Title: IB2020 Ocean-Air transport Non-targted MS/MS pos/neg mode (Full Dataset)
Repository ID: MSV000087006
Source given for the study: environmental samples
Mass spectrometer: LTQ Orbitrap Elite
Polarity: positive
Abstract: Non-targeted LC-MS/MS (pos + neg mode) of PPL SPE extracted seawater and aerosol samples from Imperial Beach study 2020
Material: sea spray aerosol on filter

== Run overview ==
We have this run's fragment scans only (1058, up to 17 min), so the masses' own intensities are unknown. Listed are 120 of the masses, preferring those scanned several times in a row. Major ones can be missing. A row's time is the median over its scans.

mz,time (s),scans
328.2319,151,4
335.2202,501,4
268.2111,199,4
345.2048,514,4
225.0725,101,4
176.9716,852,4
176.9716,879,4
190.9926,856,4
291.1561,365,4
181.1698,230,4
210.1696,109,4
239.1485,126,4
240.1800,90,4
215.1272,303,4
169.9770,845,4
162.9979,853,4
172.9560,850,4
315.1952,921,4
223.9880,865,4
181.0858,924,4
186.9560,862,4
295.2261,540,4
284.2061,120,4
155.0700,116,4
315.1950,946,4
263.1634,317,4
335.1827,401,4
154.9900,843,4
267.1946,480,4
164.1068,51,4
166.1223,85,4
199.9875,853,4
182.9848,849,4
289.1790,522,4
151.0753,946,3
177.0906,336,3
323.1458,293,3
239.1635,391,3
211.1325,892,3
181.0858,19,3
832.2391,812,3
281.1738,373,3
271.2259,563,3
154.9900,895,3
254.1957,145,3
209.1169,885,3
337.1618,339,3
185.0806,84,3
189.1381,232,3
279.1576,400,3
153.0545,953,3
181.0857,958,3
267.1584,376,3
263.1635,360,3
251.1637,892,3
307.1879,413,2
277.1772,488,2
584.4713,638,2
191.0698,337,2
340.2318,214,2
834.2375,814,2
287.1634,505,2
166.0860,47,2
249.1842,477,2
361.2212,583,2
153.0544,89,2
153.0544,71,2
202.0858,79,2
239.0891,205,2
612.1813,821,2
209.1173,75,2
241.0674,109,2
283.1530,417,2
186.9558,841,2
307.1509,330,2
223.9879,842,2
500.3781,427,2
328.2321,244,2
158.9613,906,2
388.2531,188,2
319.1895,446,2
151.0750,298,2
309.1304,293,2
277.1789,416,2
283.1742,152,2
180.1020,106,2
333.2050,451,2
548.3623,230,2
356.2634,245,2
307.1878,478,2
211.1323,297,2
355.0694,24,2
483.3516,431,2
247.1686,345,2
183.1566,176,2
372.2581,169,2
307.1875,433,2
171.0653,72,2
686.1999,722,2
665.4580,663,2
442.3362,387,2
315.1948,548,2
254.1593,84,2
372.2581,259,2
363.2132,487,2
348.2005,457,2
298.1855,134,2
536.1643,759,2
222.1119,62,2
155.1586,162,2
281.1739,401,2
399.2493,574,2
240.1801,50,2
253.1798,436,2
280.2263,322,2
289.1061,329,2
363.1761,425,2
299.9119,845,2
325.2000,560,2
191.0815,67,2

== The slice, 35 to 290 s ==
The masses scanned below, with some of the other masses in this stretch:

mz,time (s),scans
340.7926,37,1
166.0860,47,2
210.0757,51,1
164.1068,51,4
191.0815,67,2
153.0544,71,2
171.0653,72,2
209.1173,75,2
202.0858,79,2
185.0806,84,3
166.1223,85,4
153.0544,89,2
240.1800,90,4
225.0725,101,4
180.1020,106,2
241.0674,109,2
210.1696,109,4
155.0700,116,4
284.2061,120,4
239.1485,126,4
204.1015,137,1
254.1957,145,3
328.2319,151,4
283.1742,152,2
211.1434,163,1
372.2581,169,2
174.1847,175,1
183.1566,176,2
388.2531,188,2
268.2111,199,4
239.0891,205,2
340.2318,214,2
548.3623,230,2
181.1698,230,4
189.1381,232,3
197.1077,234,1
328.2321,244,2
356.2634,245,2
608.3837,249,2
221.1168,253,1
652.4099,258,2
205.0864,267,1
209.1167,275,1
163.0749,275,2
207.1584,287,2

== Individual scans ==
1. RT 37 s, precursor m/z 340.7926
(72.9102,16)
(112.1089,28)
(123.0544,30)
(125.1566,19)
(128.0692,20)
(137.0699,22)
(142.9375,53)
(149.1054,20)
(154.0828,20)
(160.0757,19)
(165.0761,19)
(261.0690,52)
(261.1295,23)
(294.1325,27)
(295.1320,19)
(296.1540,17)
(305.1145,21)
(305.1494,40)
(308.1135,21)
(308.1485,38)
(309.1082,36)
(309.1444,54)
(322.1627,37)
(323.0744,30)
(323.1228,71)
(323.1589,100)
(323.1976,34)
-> Low-mass fragments fit 123.0544 C6H7N2O+.

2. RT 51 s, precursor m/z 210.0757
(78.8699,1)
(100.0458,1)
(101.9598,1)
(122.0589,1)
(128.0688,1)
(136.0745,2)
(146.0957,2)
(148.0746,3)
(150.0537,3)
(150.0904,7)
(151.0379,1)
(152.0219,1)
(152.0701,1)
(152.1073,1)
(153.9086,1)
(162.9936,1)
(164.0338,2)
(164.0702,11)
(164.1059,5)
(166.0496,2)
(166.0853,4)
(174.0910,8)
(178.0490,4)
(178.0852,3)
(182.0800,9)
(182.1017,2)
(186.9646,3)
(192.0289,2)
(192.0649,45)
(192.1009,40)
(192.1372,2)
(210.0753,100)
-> C10H12NO4+; most likely C10H11NO4 as [M+H]+. No structure assigned. (p = 0.85).
Peak assignments:
136.0745 C8H10NO+ loss of C2H2O3
148.0746 C9H10NO+ loss of CH2O3
150.0537 C8H8NO2+ loss of C2H4O2
164.0338 C8H6NO3+ loss of C2H6O
164.0702 C9H10NO2+ loss of CH2O2
166.0496 C8H8NO3+ loss of C2H4O
166.0853 C9H12NO2+ loss of CO2
178.0490 C9H8NO3+ loss of CH4O
182.0800 C9H12NO3+ loss of CO
192.0649 C10H10NO3+ loss of H2O
210.0753 C10H12NO4+ precursor

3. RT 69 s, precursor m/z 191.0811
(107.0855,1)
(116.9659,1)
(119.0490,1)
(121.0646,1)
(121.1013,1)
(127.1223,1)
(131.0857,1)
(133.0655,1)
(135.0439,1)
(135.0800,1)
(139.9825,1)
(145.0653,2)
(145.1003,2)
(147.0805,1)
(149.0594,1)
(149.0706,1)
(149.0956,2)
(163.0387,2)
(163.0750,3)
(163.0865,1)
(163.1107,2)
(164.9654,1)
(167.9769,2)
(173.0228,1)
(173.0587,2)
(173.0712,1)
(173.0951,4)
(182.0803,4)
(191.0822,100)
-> Best ion formula, uncertain: C10H11N2O2+. Another ion of the same compound would help confirm this.

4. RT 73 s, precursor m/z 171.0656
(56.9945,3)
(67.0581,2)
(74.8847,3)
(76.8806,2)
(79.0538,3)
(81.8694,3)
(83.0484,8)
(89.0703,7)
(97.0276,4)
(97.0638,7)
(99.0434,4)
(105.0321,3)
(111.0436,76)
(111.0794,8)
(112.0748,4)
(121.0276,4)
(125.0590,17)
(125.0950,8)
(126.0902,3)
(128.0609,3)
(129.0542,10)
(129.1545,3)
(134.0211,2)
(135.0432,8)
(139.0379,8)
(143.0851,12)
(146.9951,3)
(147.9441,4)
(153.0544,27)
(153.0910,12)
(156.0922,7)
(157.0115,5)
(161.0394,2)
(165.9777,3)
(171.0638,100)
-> Mass differences fit H2O to 153.0544, C2H2O to 129.0542, C2H4O2 to 111.0436. Low-mass fragments fit 153.0544 C8H9O3+, 129.0542 C6H9O3+, 125.0590 C7H9O2+, 111.0436 C6H7O2+, 99.0434 C5H7O2+, 97.0276 C5H5O2+, 89.0703 C3H9N2O+, 83.0484 C5H7O+.

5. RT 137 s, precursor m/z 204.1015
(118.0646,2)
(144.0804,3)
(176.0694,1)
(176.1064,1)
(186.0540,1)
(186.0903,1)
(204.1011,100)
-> C12H14NO2+; most likely C12H13NO2 as [M+H]+. No structure assigned. (p = 0.77).
Structure candidates for C12H13NO2 [M+H]+, most likely first:
Indole-3-butyric acid, O=C(O)CCCc1c[nH]c2ccccc12, p=0.14
3-(1H-indol-3-yl)butanoic acid, CC(CC(=O)O)c1c[nH]c2ccccc12, p=0.09
none of these, p=0.77
Peak assignments:
118.0646 C8H8N+ loss of C4H6O2
144.0804 C10H10N+ loss of C2H4O2
176.0694 C10H10NO2+ loss of C2H4
176.1064 C11H14NO+ loss of CO
186.0903 C12H12NO+ loss of H2O
204.1011 C12H14NO2+ precursor

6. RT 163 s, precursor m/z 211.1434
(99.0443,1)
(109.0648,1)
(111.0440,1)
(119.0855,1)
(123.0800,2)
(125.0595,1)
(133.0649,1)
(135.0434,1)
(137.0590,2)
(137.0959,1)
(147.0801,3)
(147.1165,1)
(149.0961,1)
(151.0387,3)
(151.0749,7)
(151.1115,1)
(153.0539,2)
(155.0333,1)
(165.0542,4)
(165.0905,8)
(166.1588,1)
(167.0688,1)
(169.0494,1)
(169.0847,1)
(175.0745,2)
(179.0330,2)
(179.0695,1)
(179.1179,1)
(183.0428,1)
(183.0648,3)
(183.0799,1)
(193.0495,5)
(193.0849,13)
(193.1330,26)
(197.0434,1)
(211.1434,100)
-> Ion formula C11H19N2O2+; adduct and structure open. (p = 0.99).
Peak assignments:
99.0443 C5H7O2+
109.0648 C7H9O+
111.0440 C6H7O2+
119.0855 C9H11+ loss of C2H8N2O2
123.0800 C8H11O+ loss of C3H8N2O
125.0595 C7H9O2+ loss of C4H10N2
133.0649 C9H9O+
137.0590 C8H9O2+ loss of C3H10N2
147.0801 C10H11O+
149.0961 C10H13O+ loss of CH6N2O
151.0749 C9H11O2+ loss of C2H8N2
151.1115 C10H15O+ loss of CH4N2O
165.0905 C10H13O2+ loss of CH6N2
193.1330 C11H17N2O+ loss of H2O
211.1434 C11H19N2O2+ precursor

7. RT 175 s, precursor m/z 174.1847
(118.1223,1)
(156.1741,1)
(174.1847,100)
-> C10H24NO+; most likely C10H23NO as [M+H]+. No structure assigned. (p = 0.97).
Structure candidates for C10H23NO [M+H]+, most likely first:
2-(dibutylamino)ethanol, CCCCN(CCO)CCCC, p=0.21
none of these, p=0.79
Peak assignments:
118.1223 C6H16NO+ loss of C4H8
156.1741 C10H22N+ loss of H2O
174.1847 C10H24NO+ precursor

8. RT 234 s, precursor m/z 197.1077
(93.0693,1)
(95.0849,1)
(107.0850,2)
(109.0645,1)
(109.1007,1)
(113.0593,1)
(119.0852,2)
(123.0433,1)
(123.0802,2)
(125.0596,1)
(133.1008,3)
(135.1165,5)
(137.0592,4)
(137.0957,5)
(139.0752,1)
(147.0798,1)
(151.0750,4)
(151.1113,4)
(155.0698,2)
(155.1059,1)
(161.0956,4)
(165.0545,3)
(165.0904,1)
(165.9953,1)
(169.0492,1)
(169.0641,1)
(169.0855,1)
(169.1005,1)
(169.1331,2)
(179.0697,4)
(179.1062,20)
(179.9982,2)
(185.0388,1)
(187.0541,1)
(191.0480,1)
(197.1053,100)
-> Low-mass fragments fit 135.1165 C10H15+, 133.1008 C10H13+, 119.0852 C9H11+, 107.0850 C8H11+.

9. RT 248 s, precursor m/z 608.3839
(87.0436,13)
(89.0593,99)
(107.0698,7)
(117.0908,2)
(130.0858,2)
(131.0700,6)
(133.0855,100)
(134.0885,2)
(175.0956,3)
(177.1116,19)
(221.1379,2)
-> Level 3: C26H54O14 | [M+NH4]+ | HO-PEG13-OH or isomer | OCCOCCOCCOCCOCCOCCOCCOCCOCCOCCOCCOCCOCCO.
Peak assignments:
87.0436 C4H7O2+
89.0593 C4H9O2+
117.0908 C6H13O2+
133.0855 C6H13O3+
177.1116 C8H17O4+
221.1379 C10H21O5+

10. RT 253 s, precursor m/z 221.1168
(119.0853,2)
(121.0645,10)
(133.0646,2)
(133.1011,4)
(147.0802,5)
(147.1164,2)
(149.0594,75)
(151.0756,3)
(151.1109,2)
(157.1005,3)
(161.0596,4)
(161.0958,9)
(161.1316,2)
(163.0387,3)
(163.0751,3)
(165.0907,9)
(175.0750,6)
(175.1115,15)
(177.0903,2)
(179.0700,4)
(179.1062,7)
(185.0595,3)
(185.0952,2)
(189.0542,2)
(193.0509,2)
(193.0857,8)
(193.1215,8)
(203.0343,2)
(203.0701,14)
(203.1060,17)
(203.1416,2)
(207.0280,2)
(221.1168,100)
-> Ion formula C13H17O3+; adduct and structure open. (p = 1.00).
Peak assignments:
121.0645 C8H9O+
133.1011 C10H13+ loss of C3H4O3
147.0802 C10H11O+ loss of C3H6O2
149.0594 C9H9O2+ loss of C4H8O
161.0596 C10H9O2+ loss of C3H8O
161.0958 C11H13O+ loss of C2H4O2
165.0907 C10H13O2+ loss of C3H4O
175.0750 C11H11O2+ loss of C2H6O
175.1115 C12H15O+ loss of CH2O2
179.0700 C10H11O3+ loss of C3H6
179.1062 C11H15O2+ loss of C2H2O
193.0857 C11H13O3+ loss of C2H4
193.1215 C12H17O2+ loss of CO
203.1060 C13H15O2+ loss of H2O
221.1168 C13H17O3+ precursor

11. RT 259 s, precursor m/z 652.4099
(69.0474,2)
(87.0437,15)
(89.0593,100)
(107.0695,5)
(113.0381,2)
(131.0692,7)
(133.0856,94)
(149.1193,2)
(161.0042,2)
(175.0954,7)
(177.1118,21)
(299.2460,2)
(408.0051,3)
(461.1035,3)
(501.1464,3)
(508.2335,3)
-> C28H58O15, [M+NH4]+: HO-PEG14-OH or an isomer (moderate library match). OCCOCCOCCOCCOCCOCCOCCOCCOCCOCCOCCOCCOCCOCCO.
Peak assignments:
87.0437 C4H7O2+
89.0593 C4H9O2+
131.0692 C6H11O3+
133.0856 C6H13O3+
175.0954 C8H15O4+
177.1118 C8H17O4+

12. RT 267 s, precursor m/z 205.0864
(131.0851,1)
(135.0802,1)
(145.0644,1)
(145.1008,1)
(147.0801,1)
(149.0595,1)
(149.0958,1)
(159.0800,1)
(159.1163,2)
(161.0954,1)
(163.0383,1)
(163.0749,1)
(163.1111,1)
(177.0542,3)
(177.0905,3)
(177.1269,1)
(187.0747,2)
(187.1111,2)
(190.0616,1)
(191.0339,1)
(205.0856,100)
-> Mass differences fit H2O to 187.0747, CO to 177.0905, C2H4 to 177.0542, C2H2O to 163.0749. Low-mass fragments fit 149.0958 C10H13O+, 145.1008 C11H13+, 135.0802 C9H11O+, 131.0851 C10H11+.

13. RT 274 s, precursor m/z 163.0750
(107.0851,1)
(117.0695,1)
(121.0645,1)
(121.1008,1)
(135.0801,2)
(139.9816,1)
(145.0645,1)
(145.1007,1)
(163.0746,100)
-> Ion formula C10H11O2+; adduct and structure open. (p = 1.00).
Peak assignments:
107.0851 C8H11+ loss of C2O2
117.0695 C9H9+ loss of CH2O2
121.0645 C8H9O+ loss of C2H2O
135.0801 C9H11O+ loss of CO
145.0645 C10H9O+ loss of H2O
163.0746 C10H11O2+ precursor

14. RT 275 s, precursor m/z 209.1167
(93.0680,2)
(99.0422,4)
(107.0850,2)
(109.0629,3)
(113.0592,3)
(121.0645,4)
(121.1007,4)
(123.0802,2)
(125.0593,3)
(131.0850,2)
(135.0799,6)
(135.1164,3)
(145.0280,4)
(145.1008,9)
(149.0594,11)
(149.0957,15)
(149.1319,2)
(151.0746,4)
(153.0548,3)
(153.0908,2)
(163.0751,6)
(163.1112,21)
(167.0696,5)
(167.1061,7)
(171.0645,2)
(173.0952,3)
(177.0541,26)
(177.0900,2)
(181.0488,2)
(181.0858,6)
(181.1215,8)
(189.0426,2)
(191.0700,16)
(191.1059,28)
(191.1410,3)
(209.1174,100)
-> Ion formula C12H17O3+; adduct and structure open. (p = 1.00).
Peak assignments:
107.0850 C8H11+
113.0592 C6H9O2+ loss of C6H8O
121.0645 C8H9O+ loss of C4H8O2
121.1007 C9H13+ loss of C3H4O3
123.0802 C8H11O+ loss of C4H6O2
125.0593 C7H9O2+ loss of C5H8O
131.0850 C10H11+ loss of C2H6O3
135.0799 C9H11O+ loss of C3H6O2
135.1164 C10H15+ loss of C2H2O3
145.1008 C11H13+ loss of CH2O2 + H2O
149.0594 C9H9O2+ loss of C3H8O
149.0957 C10H13O+ loss of C2H4O2
151.0746 C9H11O2+ loss of C3H6O
153.0548 C8H9O3+ loss of C4H8
153.0908 C9H13O2+ loss of C3H4O
163.0751 C10H11O2+ loss of C2H6O
163.1112 C11H15O+ loss of CH2O2
167.0696 C9H11O3+ loss of C3H6
167.1061 C10H15O2+ loss of C2H2O
173.0952 C12H13O+ loss of 2 H2O
177.0900 C11H13O2+ loss of CH4O
181.0858 C10H13O3+ loss of C2H4
181.1215 C11H17O2+ loss of CO
191.1059 C12H15O2+ loss of H2O
209.1174 C12H17O3+ precursor

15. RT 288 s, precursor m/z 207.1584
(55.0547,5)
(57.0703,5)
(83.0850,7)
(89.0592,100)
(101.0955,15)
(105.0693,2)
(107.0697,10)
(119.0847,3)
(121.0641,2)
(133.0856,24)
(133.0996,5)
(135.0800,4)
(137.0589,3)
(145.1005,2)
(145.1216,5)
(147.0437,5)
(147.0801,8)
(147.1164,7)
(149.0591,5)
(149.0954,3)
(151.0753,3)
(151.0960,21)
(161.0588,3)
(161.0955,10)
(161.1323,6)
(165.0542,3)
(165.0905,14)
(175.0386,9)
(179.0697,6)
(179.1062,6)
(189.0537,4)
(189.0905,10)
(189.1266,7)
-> [M+H]+ of C10H22O4; best candidate, uncertain: Triethylene glycol monobutyl ether, CCCCOCCOCCOCCO. (p = 0.64).
Structure candidates for C10H22O4 [M+H]+, most likely first:
Triethylene glycol monobutyl ether, CCCCOCCOCCOCCO, p=0.64
none of these, p=0.36
Peak assignments:
55.0547 C4H7+
57.0703 C4H9+
83.0850 C6H11+
89.0592 C4H9O2+
101.0955 C6H13O+
107.0697 C4H11O3+
133.0856 C6H13O3+ loss of C4H10O
145.1216 C8H17O2+ loss of C2H6O2
151.0960 C6H15O4+ loss of C4H8

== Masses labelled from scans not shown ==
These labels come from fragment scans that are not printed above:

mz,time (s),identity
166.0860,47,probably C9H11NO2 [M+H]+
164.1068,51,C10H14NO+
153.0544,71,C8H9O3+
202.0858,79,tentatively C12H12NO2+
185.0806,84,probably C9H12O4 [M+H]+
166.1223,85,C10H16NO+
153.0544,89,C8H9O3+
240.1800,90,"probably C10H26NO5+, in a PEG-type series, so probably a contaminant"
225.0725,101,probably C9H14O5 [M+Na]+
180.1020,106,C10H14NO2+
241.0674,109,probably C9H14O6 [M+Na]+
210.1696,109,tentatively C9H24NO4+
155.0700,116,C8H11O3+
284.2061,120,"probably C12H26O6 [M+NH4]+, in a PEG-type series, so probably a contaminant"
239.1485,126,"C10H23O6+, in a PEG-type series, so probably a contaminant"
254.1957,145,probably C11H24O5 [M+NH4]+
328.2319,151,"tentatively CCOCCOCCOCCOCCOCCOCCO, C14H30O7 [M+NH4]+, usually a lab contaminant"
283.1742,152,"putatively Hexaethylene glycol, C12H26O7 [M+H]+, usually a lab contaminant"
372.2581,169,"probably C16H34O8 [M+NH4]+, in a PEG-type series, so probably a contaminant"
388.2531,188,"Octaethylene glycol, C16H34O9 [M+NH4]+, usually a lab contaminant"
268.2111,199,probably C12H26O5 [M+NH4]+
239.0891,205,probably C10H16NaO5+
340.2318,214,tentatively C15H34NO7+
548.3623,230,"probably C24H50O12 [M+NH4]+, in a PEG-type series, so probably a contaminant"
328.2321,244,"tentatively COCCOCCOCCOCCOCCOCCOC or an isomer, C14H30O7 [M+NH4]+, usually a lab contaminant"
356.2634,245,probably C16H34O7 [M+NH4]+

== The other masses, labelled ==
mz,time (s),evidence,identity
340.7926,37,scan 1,no label
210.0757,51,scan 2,probably C10H11NO4 [M+H]+
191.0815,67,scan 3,tentatively C10H11N2O2+
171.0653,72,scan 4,no label
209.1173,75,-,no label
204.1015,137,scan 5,probably C12H13NO2 [M+H]+
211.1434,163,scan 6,C11H19N2O2+
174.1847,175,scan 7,probably C10H23NO [M+H]+
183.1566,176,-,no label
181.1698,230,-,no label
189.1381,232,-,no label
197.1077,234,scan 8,no label
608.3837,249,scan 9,"tentatively HO-PEG13-OH or an isomer, C26H54O14 [M+NH4]+, usually a lab contaminant"
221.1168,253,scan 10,C13H17O3+
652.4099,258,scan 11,"tentatively HO-PEG14-OH or an isomer, C28H58O15 [M+NH4]+, usually a lab contaminant"
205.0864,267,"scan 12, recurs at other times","no label (perhaps background, or a peak's tail)"
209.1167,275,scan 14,C12H17O3+
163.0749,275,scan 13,C10H11O2+
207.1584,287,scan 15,"tentatively Triethylene glycol monobutyl ether, C10H22O4 [M+H]+, usually a lab contaminant"